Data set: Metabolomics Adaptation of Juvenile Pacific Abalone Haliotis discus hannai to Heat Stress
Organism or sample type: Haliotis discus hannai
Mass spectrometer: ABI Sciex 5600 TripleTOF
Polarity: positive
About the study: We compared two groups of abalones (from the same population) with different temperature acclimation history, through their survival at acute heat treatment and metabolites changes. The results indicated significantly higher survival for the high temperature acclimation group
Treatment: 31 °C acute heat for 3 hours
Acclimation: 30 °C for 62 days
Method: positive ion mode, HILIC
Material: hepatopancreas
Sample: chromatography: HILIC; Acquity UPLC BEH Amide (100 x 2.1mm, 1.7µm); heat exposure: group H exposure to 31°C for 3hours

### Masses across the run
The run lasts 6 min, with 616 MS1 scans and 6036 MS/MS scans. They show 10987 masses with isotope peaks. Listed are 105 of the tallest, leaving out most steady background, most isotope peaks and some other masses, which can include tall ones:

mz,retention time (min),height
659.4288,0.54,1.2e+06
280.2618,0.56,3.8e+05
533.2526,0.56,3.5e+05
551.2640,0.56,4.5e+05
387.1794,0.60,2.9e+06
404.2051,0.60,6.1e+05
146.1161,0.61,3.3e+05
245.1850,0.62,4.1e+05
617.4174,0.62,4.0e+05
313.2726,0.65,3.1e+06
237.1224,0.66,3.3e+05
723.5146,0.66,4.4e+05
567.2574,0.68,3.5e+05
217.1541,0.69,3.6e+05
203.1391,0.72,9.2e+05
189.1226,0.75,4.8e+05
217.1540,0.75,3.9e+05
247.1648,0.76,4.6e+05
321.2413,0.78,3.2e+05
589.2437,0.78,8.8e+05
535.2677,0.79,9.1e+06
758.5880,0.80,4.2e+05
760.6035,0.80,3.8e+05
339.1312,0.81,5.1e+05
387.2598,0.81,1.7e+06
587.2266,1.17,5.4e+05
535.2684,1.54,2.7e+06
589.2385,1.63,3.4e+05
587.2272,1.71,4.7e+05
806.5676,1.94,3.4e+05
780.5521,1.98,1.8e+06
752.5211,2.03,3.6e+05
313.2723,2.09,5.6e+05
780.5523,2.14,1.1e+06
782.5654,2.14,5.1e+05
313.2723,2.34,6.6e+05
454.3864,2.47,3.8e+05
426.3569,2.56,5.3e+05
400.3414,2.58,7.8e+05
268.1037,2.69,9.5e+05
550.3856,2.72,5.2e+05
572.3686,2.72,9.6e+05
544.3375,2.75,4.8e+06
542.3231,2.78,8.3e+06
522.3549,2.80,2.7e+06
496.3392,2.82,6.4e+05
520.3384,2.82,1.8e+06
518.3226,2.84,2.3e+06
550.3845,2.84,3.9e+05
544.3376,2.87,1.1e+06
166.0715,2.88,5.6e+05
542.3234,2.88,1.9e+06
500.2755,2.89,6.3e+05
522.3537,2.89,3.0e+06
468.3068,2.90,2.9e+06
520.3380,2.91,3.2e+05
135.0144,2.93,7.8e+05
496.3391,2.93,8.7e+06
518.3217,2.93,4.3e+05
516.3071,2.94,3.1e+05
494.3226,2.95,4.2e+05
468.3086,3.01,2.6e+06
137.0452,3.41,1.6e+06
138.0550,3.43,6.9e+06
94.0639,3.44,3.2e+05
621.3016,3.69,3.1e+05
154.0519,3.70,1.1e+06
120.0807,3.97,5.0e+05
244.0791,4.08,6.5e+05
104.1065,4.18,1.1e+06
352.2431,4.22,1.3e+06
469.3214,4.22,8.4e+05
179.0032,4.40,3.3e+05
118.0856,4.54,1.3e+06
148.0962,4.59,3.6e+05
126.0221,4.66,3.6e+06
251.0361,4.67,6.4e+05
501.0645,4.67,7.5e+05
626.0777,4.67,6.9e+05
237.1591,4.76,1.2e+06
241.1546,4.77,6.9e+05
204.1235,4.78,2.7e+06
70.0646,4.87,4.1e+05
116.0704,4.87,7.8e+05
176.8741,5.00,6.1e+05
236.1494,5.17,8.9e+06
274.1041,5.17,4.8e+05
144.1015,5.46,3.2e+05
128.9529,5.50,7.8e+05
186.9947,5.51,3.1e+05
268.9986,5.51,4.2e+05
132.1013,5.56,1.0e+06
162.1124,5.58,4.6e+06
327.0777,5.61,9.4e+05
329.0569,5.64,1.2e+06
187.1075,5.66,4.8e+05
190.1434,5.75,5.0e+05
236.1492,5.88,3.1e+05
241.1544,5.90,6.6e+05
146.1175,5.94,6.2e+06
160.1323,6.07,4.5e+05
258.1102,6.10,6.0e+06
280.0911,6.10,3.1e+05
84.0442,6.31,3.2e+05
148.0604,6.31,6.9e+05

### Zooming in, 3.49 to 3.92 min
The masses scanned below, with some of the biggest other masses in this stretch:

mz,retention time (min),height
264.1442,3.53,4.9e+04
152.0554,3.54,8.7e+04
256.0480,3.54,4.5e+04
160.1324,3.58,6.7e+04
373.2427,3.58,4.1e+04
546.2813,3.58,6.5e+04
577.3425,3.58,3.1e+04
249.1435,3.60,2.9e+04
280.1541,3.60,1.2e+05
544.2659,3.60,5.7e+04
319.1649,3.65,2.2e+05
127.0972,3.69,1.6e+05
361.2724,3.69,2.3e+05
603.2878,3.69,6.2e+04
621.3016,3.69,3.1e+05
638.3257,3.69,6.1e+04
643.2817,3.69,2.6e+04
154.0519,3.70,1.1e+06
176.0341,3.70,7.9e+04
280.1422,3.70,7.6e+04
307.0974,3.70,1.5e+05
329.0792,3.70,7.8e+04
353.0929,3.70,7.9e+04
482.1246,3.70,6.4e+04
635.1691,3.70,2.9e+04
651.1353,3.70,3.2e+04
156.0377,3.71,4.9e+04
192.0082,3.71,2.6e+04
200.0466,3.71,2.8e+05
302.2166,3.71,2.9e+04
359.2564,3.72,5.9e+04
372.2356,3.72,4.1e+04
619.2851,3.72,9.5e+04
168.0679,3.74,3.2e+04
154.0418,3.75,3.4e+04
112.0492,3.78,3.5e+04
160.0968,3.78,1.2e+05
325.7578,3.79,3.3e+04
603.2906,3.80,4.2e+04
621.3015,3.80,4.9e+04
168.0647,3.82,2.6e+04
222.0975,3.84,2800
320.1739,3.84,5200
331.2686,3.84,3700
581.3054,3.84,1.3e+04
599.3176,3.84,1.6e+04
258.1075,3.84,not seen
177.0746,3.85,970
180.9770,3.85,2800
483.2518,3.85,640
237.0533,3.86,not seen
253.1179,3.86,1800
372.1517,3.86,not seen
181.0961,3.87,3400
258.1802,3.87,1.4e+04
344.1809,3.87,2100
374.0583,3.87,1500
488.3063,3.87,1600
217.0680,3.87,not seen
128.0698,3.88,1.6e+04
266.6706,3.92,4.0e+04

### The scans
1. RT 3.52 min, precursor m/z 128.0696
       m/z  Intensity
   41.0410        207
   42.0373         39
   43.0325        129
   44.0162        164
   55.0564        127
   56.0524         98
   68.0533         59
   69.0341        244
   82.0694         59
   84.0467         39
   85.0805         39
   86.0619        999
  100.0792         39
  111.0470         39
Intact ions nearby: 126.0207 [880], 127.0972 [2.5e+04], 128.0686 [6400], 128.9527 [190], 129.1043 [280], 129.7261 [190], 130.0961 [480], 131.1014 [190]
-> Likely formula C6H9NO2 ([M+H]+, ion C6H10NO2+).
Fragment ions:
  69.0341 C4H5O+ (C2H5NO lost)
  86.0619 C4H8NO+ (C2H2O lost)

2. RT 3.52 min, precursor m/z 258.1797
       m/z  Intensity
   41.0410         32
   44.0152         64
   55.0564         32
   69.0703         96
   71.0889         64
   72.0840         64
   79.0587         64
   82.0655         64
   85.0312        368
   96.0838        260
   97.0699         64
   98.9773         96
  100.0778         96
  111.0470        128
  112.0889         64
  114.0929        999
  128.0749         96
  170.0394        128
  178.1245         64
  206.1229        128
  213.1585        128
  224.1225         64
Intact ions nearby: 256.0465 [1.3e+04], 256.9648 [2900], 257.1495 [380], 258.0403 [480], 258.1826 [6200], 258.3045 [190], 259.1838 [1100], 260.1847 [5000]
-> Likely formula C12H23N3O3 ([M+H]+, ion C12H24N3O3+).

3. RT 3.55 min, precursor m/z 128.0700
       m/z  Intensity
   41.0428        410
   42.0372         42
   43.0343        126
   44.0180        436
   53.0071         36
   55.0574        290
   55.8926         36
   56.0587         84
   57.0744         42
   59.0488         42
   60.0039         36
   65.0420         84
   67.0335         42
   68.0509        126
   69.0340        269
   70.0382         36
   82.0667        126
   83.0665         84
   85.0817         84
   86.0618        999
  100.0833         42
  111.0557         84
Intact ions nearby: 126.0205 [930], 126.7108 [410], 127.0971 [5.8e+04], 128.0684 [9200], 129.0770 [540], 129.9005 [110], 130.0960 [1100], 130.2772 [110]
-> Likely formula C6H9NO2 ([M+H]+, ion C6H10NO2+).
Fragment ions:
  59.0488 C3H7O+ (C3H3NO lost)
  68.0509 C4H6N+ (C2H4O2 lost)
  69.0340 C4H5O+ (C2H5NO lost)
  82.0667 C5H8N+ (CH2O2 lost)
  86.0618 C4H8NO+ (C2H2O lost)

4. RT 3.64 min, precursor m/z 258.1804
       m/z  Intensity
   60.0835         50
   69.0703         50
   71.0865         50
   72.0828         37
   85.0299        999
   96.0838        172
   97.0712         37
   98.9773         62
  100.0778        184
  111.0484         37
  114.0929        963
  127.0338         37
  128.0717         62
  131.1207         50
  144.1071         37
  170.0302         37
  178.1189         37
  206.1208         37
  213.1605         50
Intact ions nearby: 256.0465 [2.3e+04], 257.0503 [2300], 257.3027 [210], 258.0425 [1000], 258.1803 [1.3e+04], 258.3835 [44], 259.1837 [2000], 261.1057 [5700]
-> Likely formula C12H23N3O3 ([M+H]+, ion C12H24N3O3+).
Fragment ions:
  69.0703 C5H9+
  71.0865 C5H11+
  85.0299 C4H5O2+
  100.0778 C5H10NO+
  114.0929 C6H12NO+
  128.0717 C6H10NO2+
  213.1605 C11H21N2O2+ (CH3NO lost)

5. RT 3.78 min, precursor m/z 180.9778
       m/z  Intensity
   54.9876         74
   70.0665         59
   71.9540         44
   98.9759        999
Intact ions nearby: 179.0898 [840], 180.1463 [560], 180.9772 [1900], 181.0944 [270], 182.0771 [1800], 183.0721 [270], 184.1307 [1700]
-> Reads as inorganic or metal-containing ion.

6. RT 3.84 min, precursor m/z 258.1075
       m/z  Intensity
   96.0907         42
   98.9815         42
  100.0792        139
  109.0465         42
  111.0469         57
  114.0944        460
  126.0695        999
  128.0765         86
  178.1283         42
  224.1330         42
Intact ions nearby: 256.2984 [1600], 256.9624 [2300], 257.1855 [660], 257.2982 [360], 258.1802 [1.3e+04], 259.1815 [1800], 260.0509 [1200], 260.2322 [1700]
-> Tentatively 5-Methylcytidine, Cc1cn(C2OC(CO)C(O)C2O)c(=O)nc1N (C10H15N3O5, [M+H]+).

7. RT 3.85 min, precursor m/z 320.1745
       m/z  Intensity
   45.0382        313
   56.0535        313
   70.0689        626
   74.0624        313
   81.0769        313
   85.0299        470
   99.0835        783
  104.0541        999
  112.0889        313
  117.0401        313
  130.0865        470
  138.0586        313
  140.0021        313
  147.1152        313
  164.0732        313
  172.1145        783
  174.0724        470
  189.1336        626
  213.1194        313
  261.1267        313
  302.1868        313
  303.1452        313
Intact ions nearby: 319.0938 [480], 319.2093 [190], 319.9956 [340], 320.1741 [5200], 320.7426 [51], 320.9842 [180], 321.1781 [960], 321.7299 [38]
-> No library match. Formula: undetermined. Fragments with one fitting formula: 85.0299 C4H5O2+.

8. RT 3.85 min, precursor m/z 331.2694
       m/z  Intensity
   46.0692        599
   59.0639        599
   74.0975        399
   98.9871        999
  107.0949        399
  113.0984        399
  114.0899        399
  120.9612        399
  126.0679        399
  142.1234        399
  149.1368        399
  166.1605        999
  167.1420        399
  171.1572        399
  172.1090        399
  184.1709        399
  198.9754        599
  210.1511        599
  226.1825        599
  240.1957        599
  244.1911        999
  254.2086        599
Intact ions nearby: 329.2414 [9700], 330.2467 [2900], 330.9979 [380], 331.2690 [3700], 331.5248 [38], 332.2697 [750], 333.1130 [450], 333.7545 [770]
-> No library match. Formula: undetermined. Fragments with one fitting formula: 166.1605 C11H20N+, 113.0984 C7H13O+, 74.0975 C4H12N+.

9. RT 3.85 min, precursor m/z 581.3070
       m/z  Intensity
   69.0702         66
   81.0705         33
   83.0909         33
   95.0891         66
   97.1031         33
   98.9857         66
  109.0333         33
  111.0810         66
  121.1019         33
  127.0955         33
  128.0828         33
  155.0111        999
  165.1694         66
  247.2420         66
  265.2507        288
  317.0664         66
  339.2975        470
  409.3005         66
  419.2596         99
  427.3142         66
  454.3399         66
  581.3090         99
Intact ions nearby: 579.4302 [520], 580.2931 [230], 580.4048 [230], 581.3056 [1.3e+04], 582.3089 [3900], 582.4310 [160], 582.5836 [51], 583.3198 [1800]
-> A weak lead: LPI 18:1, C27H51O12P, [M+H-H2O]+. This ion alone may not settle the call.
Fragment ions:
  69.0702 C5H9+
  98.9857 H4O4P+
  111.0810 C7H11O+
  155.0111 C3H8O5P+
  247.2420 C18H31+
  409.3005 C24H41O5+
  419.2596 C21H40O6P+
  581.3090 C27H50O11P+ precursor

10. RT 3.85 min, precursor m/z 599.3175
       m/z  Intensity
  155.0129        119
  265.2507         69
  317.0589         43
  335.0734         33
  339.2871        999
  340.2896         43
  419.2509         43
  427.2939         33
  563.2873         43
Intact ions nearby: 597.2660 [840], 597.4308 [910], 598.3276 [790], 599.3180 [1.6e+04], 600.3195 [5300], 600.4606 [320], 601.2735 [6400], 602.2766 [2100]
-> Likely formula C27H51O12P ([M+H]+, ion C27H52O12P+).
Fragment ions:
  317.0589 C16H14O5P+

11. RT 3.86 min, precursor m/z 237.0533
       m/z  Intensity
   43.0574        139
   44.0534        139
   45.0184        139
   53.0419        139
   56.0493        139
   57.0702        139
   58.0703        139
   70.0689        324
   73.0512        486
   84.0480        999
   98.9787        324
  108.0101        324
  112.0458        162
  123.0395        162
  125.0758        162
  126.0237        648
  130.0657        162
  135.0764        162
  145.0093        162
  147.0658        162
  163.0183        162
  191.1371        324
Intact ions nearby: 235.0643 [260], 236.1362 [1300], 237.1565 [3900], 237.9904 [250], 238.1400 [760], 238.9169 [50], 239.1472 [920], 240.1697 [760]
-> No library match. Formula: undetermined. Fragments with one fitting formula: 57.0702 C4H9+, 56.0493 C3H6N+.

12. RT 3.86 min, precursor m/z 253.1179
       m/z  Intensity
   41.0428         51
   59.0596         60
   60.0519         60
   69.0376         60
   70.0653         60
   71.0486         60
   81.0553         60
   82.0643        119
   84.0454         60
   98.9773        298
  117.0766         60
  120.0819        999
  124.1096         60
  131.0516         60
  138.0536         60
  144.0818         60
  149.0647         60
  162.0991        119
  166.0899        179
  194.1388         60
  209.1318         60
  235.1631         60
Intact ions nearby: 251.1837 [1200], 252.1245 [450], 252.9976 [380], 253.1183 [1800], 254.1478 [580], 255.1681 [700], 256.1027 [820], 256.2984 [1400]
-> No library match. Ranked ion formulas (unconfirmed): C12H17N2O4+, score 0.19. Fragments with one fitting formula: 120.0819 C8H10N+, 84.0454 C4H6NO+, 70.0653 C4H8N+, 59.0596 C2H7N2+.

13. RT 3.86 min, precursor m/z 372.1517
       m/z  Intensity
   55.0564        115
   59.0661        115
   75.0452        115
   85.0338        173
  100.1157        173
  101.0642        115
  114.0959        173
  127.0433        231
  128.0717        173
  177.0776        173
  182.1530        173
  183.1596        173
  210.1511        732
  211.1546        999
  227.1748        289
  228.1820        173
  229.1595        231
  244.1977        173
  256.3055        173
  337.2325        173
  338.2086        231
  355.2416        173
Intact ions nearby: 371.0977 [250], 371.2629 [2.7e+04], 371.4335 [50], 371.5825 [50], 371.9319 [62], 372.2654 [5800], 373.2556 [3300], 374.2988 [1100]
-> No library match. Formula: undetermined. Fragments with one fitting formula: 75.0452 C3H7O2+.

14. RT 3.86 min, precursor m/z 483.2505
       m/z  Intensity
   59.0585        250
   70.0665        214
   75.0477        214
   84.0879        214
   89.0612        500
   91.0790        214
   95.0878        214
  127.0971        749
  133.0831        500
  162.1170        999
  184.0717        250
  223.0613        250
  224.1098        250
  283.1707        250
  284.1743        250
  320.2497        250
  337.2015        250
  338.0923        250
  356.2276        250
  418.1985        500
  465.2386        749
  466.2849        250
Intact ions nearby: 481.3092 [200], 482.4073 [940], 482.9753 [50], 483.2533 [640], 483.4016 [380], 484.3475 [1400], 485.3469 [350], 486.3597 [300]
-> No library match. Formula: undetermined. Fragments with one fitting formula: 95.0878 C7H11+, 89.0612 C4H9O2+, 70.0665 C4H8N+.

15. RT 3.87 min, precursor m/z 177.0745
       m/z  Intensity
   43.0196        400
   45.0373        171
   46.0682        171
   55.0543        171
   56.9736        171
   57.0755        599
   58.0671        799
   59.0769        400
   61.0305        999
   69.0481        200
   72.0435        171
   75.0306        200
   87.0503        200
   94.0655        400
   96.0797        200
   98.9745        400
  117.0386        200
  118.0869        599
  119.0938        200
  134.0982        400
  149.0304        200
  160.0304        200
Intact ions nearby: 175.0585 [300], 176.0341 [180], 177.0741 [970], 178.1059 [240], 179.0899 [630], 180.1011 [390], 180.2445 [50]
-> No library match. Formula: undetermined. Fragments with one fitting formula: 72.0435 C3H6NO+, 55.0543 C4H7+.

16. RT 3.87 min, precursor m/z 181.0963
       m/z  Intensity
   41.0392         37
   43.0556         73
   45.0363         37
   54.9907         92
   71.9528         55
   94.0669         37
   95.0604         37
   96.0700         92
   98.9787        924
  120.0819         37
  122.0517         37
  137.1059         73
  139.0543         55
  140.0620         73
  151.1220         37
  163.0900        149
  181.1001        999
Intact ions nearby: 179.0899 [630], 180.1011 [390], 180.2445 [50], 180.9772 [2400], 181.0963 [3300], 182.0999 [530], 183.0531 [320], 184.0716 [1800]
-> Tentative composition C9H13N2O2+. This spectrum alone may not be enough to confirm it. Much of the strong signal is not assigned to this ion.

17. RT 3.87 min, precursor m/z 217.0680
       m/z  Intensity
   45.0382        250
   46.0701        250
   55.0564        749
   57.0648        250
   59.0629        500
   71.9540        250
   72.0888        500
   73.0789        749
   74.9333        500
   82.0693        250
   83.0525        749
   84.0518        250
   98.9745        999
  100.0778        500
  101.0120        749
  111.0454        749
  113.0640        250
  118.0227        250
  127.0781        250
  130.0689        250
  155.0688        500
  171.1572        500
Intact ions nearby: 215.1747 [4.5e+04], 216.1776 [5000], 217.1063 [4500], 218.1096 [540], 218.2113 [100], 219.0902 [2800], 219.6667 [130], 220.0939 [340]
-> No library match. Formula: undetermined. Fragments with one fitting formula: 100.0778 C5H10NO+.

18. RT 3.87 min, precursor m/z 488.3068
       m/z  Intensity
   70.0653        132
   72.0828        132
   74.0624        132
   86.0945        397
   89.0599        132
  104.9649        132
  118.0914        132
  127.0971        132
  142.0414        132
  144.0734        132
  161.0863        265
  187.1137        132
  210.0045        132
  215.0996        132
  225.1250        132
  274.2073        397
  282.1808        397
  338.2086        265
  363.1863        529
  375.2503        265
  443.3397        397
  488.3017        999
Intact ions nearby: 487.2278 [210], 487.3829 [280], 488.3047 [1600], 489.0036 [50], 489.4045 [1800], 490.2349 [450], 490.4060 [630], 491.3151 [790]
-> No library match. Formula: undetermined. Fragments with one fitting formula: 89.0599 C4H9O2+, 72.0828 C4H10N+, 70.0653 C4H8N+.

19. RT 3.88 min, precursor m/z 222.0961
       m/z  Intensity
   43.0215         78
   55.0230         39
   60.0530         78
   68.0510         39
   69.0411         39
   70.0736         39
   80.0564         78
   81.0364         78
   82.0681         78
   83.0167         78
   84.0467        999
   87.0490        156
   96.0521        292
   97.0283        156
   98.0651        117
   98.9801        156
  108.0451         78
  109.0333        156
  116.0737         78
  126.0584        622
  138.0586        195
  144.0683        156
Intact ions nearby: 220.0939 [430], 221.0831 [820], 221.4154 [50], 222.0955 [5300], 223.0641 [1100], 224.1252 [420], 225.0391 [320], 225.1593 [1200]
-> Composition C8H16NO6+; not identified further. Much of the strong signal is not assigned to this ion.

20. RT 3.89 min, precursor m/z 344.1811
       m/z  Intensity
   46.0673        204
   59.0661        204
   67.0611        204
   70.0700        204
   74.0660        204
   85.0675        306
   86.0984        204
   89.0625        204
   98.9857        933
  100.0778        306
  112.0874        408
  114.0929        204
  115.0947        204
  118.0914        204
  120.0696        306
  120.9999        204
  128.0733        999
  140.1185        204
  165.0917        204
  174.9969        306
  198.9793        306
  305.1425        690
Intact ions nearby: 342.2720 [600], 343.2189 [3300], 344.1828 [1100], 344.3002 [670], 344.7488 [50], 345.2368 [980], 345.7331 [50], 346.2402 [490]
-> Tentative composition C15H26N3O6+. This spectrum alone may not be enough to confirm it. Much of the strong signal is not assigned to this ion.

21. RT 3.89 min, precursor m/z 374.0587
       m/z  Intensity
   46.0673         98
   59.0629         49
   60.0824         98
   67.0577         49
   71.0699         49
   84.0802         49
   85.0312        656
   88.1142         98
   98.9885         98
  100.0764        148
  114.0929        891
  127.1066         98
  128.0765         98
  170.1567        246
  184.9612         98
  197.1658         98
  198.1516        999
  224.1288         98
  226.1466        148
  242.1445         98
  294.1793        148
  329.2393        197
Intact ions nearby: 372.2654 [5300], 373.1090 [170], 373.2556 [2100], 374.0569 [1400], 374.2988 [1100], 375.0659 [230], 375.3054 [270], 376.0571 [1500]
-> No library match. Formula: undetermined. Fragments with one fitting formula: 170.1567 C10H20NO+, 88.1142 C5H14N+, 60.0824 C3H10N+.

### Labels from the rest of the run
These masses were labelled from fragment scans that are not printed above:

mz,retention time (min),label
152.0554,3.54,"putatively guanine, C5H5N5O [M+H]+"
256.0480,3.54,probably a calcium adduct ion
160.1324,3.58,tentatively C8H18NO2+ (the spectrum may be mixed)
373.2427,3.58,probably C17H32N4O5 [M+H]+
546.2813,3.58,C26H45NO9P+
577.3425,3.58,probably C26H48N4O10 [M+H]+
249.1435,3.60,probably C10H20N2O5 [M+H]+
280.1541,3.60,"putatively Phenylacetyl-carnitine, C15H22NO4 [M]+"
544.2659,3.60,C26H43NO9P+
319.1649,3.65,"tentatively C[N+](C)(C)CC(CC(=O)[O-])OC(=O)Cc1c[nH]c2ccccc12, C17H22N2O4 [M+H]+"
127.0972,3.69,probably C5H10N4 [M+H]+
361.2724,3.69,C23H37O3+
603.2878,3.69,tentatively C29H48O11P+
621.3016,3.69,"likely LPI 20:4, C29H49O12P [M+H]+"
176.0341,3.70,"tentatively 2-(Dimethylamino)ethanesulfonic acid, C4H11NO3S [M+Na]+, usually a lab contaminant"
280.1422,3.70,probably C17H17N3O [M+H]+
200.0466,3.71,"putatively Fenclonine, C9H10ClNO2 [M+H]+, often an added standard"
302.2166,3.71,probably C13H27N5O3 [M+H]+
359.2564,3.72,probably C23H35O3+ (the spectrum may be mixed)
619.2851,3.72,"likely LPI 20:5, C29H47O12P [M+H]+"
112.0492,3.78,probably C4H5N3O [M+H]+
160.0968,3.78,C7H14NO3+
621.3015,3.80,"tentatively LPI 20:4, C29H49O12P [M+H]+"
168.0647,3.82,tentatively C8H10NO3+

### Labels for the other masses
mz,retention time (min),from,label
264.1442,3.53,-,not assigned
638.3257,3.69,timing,probably [M+NH4]+ of the molecule that gives 621.3016 (likely LPI 20:4)
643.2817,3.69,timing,probably [M+Na]+ of the molecule that gives 621.3016 (likely LPI 20:4)
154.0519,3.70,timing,"probably [M+H]+ of the molecule that gives 176.0341 (tentatively 2-(Dimethylamino)ethanesulfonic acid), usually a lab contaminant"
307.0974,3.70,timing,"probably [2M+H]+ of the molecule that gives 176.0341 (tentatively 2-(Dimethylamino)ethanesulfonic acid), usually a lab contaminant"
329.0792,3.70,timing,"probably [2M+Na]+ of the molecule that gives 176.0341 (tentatively 2-(Dimethylamino)ethanesulfonic acid), usually a lab contaminant"
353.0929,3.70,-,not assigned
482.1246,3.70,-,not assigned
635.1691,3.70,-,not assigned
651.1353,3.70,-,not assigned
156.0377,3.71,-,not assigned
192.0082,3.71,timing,"probably [M+K]+ of the molecule that gives 176.0341 (tentatively 2-(Dimethylamino)ethanesulfonic acid), usually a lab contaminant"
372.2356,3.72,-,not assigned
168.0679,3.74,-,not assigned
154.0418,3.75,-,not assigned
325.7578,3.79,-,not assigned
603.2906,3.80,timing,probably [M+H-H2O]+ of the molecule that gives 621.3015 (tentatively LPI 20:4)
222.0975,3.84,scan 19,probably C8H16NO6+ (the spectrum may be mixed)
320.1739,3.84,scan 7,not assigned
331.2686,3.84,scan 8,not assigned
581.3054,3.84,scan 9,"tentatively LPI 18:1, C27H51O12P [M+H-H2O]+"
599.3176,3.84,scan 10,probably C27H51O12P [M+H]+
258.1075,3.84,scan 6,"tentatively 5-Methylcytidine, C10H15N3O5 [M+H]+ (not in the survey scan, so doubtful)"
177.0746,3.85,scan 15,not assigned
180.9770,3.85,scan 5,probably an inorganic or metal-containing ion
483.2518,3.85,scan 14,not assigned
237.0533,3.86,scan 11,not assigned
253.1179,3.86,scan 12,not assigned
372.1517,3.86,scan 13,not assigned
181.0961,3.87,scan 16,tentatively C9H13N2O2+ (the spectrum may be mixed)
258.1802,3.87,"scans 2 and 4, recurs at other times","probably C12H23N3O3 [M+H]+ (perhaps background, or a peak's tail)"
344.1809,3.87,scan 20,tentatively C15H26N3O6+ (the spectrum may be mixed)
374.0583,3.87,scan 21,not assigned
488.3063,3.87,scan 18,not assigned
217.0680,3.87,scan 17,not assigned
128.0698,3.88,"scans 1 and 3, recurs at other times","probably C6H9NO2 [M+H]+ (perhaps background, or a peak's tail)"
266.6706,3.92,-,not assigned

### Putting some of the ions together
- At 3.69 min, 3 masses probably come from one molecule, likely LPI 20:4 (C29H49O12P): 621.3016 [M+H]+, 643.2817 [M+Na]+ and 638.3257 [M+NH4]+.
- At 3.70 min, 5 masses probably come from one molecule, tentatively 2-(Dimethylamino)ethanesulfonic acid (C4H11NO3S), usually a lab contaminant: 176.0341 [M+Na]+, 154.0519 [M+H]+, 192.0082 [M+K]+, 307.0974 [2M+H]+ and 329.0792 [2M+Na]+.
- At 3.80 min, 2 masses probably come from one molecule, tentatively LPI 20:4 (C29H49O12P): 621.3015 [M+H]+ and 603.2906 [M+H-H2O]+.